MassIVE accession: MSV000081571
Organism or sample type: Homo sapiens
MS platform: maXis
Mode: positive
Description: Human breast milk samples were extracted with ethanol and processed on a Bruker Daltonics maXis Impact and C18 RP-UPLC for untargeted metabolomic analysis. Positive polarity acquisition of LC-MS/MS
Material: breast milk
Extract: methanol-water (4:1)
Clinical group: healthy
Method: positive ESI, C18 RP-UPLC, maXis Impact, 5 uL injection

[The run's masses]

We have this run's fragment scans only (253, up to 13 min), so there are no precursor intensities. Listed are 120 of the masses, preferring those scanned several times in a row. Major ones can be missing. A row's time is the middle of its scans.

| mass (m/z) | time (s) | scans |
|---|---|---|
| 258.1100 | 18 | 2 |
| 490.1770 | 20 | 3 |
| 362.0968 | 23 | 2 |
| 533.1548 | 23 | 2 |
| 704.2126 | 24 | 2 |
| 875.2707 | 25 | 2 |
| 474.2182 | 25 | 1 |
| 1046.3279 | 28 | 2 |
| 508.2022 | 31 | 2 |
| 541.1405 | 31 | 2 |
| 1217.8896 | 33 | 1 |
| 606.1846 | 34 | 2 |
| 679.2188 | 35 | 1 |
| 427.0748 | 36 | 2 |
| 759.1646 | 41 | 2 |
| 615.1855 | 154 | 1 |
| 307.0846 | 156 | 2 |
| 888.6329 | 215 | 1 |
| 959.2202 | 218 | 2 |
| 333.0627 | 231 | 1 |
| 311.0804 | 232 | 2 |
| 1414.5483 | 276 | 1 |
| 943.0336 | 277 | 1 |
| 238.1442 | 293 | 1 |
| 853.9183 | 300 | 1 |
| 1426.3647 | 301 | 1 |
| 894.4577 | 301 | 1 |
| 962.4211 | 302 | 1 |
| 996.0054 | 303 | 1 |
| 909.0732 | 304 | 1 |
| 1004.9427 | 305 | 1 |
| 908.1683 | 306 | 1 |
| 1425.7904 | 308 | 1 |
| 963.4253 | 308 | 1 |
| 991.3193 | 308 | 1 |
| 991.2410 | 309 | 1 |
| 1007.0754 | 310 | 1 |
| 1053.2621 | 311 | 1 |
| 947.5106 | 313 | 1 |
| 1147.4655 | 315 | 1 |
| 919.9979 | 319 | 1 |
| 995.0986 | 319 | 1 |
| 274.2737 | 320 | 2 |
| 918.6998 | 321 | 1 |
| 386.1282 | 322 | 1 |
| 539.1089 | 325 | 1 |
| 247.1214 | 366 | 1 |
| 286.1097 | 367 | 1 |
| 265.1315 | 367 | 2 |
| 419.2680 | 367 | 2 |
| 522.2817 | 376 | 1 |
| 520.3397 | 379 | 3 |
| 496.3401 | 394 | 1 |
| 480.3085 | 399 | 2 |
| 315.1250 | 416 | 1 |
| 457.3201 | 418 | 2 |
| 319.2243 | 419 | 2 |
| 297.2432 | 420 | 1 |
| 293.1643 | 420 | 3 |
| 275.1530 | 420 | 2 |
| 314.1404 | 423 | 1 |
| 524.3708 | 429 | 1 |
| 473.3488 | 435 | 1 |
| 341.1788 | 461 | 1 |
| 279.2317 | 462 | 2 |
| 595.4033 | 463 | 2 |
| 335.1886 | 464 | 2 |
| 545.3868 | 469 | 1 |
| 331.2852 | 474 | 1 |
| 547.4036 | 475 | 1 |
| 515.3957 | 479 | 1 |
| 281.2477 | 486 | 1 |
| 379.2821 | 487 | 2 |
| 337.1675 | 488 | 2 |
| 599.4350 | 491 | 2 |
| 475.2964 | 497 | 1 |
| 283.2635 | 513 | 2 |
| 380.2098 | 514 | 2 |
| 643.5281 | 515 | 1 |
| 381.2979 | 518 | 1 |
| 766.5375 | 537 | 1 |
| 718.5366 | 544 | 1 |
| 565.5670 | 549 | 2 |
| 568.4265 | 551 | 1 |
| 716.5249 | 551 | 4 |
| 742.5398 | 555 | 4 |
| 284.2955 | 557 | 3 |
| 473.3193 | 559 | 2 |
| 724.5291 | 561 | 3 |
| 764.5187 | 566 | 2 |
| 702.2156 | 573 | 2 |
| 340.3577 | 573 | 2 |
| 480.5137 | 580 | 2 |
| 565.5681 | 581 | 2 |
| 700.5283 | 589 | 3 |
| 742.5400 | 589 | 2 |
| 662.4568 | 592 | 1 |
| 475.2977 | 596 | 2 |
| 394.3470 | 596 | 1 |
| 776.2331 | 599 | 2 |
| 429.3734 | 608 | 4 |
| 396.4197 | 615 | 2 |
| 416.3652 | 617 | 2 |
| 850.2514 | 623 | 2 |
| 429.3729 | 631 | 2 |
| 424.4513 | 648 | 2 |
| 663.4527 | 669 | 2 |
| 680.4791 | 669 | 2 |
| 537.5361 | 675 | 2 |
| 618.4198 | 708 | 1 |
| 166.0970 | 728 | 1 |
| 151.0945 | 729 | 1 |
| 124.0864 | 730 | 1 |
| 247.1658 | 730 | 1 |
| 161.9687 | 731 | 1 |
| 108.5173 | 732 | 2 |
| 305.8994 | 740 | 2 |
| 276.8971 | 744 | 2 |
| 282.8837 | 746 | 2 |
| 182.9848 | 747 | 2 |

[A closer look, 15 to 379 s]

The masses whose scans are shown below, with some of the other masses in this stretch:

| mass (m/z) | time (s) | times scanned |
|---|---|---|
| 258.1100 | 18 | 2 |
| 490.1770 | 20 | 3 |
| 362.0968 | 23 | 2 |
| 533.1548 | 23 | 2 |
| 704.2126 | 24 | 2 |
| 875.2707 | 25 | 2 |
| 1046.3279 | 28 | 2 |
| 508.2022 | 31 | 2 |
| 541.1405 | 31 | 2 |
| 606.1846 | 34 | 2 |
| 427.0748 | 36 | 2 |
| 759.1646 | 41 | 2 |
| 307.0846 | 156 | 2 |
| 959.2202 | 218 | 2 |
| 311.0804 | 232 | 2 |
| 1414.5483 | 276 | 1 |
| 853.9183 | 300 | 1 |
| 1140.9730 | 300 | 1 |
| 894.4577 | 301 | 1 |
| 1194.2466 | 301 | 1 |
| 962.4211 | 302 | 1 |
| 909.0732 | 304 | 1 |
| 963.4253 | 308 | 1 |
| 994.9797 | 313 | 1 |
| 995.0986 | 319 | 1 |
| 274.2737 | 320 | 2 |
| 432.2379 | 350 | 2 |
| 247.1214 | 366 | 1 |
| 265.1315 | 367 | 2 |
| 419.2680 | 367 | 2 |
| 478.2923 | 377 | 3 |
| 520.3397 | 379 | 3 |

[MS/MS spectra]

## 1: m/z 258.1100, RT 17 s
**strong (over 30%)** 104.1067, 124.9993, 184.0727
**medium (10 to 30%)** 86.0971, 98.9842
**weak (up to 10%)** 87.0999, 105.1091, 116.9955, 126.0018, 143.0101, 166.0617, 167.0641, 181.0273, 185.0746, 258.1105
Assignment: [M+H]+ of Glycero-3-phosphocholine (C8H20NO6P); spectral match. C[N+](C)(C)CCOP(=O)([O-])OCC(O)CO.
Fragment ions:
- 258.1105 = precursor
- 184.0727 = C5H15NO4P+ phosphocholine head group
- 124.9993 = C2H6O4P+
- 104.1067 = C5H14NO+ choline
- 98.9842 = H4O4P+
- 86.0971 = C5H12N+

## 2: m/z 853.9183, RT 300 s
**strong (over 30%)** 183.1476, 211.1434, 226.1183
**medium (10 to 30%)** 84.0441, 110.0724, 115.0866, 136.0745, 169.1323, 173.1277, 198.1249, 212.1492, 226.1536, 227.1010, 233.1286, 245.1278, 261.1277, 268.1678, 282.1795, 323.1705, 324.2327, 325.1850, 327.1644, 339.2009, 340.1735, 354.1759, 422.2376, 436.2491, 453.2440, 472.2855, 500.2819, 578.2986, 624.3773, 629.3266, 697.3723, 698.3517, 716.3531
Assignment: Low-mass fragments fit 115.0866 C5H11N2O+, 84.0441 C4H6NO+.

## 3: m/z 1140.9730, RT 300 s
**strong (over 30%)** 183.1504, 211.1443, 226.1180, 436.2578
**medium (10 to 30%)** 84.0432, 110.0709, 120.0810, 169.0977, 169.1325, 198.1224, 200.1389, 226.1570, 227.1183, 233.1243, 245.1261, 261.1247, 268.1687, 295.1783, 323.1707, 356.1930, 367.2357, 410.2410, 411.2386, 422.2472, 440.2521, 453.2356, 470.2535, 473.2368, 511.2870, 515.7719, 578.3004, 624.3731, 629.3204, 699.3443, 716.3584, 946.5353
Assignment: Low-mass fragments fit 120.0810 C8H10N+, 110.0709 C5H8N3+. Possible markers: 120.0810 (phenylalanine immonium), 110.0709 (histidine immonium).

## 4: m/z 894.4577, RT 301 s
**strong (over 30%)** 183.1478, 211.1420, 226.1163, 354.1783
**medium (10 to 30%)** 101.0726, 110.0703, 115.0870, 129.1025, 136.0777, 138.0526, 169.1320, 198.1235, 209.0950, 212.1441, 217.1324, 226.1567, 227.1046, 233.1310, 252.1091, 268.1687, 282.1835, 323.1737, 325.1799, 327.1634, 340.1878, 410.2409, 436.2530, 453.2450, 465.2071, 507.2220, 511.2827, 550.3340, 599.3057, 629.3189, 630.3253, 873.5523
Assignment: Low-mass fragments fit 129.1025 C6H13N2O+, 115.0870 C5H11N2O+.

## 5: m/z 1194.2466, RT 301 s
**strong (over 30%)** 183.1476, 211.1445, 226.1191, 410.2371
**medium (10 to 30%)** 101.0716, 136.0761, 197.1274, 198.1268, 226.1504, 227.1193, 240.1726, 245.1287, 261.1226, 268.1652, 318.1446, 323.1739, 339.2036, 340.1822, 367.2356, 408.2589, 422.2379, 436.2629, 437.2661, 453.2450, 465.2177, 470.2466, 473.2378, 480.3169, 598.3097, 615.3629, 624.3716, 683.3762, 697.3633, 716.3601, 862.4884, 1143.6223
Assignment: Low-mass fragments fit 136.0761 C8H10NO+, 101.0716 C4H9N2O+. Possible markers: 136.0761 (tyrosine immonium).

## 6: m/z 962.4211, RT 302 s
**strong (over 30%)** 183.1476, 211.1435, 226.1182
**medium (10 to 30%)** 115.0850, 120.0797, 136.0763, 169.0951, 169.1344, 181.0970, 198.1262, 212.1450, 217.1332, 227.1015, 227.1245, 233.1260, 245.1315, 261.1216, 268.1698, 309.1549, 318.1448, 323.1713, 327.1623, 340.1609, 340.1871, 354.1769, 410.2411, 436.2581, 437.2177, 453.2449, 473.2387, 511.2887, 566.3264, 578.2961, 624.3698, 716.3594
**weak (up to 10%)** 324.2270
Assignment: Low-mass fragments fit 169.1344 C9H17N2O+, 136.0763 C8H10NO+. Possible markers: 136.0763 (tyrosine immonium).

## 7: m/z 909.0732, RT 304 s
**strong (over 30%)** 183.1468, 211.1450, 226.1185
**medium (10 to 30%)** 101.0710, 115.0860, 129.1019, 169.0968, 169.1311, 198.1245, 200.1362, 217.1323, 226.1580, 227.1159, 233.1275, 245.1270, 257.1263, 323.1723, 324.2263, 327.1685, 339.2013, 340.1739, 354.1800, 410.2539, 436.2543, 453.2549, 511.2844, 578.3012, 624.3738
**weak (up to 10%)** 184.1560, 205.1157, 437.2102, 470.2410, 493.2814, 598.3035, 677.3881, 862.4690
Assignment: Low-mass fragments fit 115.0860 C5H11N2O+, 101.0710 C4H9N2O+.

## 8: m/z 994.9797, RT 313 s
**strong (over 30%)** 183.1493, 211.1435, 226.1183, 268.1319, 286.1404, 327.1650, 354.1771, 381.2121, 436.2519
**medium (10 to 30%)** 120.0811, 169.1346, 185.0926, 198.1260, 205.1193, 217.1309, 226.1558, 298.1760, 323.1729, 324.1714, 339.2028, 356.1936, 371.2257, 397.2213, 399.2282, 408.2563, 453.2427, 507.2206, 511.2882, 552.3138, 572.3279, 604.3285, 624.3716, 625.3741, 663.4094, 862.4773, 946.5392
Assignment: Low-mass fragments fit 120.0811 C8H10N+.

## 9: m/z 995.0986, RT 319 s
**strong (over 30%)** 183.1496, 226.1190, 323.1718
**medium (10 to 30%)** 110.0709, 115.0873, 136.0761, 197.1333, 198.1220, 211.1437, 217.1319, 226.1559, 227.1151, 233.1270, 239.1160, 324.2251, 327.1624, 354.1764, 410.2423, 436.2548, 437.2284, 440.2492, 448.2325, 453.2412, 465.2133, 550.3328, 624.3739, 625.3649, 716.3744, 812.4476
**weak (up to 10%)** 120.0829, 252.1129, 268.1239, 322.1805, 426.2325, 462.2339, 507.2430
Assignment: Low-mass fragments fit 136.0761 C8H10NO+, 115.0873 C5H11N2O+, 110.0709 C5H8N3+. Possible markers: 136.0761 (tyrosine immonium).

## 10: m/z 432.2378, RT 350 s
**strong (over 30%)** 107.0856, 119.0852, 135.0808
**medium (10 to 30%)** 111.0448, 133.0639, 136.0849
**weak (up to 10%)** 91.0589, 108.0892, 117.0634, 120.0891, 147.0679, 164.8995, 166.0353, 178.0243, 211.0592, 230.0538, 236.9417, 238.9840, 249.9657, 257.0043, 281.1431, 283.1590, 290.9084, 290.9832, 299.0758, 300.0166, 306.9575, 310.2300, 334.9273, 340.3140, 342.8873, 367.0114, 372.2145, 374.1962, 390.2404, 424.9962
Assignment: Composition C24H34NO6+; not identified further. Confidence 0.94.
Fragment ions:
- 374.1962 = C21H28NO5+ loss of C3H6O
- 211.0592 = C10H11O5+
- 166.0353 = C4H8NO6+
- 135.0808 = C9H11O+
- 133.0639 = C9H9O+
- 119.0852 = C9H11+
- 111.0448 = C6H7O2+
- 107.0856 = C8H11+

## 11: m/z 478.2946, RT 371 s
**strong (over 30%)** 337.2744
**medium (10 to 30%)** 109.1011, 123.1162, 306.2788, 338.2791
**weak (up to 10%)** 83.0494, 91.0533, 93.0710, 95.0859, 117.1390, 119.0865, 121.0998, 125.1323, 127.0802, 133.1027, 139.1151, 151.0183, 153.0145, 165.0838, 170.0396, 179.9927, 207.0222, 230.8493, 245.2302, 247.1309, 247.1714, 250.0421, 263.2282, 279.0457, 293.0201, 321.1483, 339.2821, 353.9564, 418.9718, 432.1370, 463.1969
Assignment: Lipid: LPE 18:2 (C23H44NO7P, [M+H]+). Double-bond position and branching are not determined.
Fragment ions:
- 337.2744 = C21H37O3+
- 306.2788 = C20H36NO+
- 125.1323 = C9H17+
- 123.1162 = C9H15+
- 119.0865 = C9H11+
- 109.1011 = C8H13+
- 95.0859 = C7H11+
- 91.0533 = C7H7+
- 83.0494 = C5H7O+

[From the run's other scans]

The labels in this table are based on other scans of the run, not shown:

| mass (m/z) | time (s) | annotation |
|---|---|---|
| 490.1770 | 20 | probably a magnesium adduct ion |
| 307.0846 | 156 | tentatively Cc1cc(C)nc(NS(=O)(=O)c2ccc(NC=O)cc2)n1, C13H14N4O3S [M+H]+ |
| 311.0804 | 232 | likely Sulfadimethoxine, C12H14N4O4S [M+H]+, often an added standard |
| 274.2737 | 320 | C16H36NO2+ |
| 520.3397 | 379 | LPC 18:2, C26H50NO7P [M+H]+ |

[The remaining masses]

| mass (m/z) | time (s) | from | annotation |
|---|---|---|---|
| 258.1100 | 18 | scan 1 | putatively Glycero-3-phosphocholine, C8H20NO6P [M+H]+ |
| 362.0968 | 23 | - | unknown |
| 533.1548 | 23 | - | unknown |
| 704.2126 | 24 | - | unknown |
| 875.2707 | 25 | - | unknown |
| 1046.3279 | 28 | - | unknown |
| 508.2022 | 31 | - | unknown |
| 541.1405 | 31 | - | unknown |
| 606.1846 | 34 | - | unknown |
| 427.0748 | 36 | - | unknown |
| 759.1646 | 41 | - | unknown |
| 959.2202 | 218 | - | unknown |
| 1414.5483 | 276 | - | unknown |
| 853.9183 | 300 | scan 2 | unknown |
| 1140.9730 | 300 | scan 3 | unknown |
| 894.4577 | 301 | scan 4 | unknown |
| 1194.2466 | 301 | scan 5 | unknown |
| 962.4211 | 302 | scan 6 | unknown |
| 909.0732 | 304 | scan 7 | unknown |
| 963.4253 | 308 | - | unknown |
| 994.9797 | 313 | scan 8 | unknown |
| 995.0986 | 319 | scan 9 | unknown |
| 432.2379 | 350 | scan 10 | C24H34NO6+ |
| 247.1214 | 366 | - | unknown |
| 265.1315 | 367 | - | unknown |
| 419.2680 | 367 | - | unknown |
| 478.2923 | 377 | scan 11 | LPE 18:2, C23H44NO7P [M+H]+ |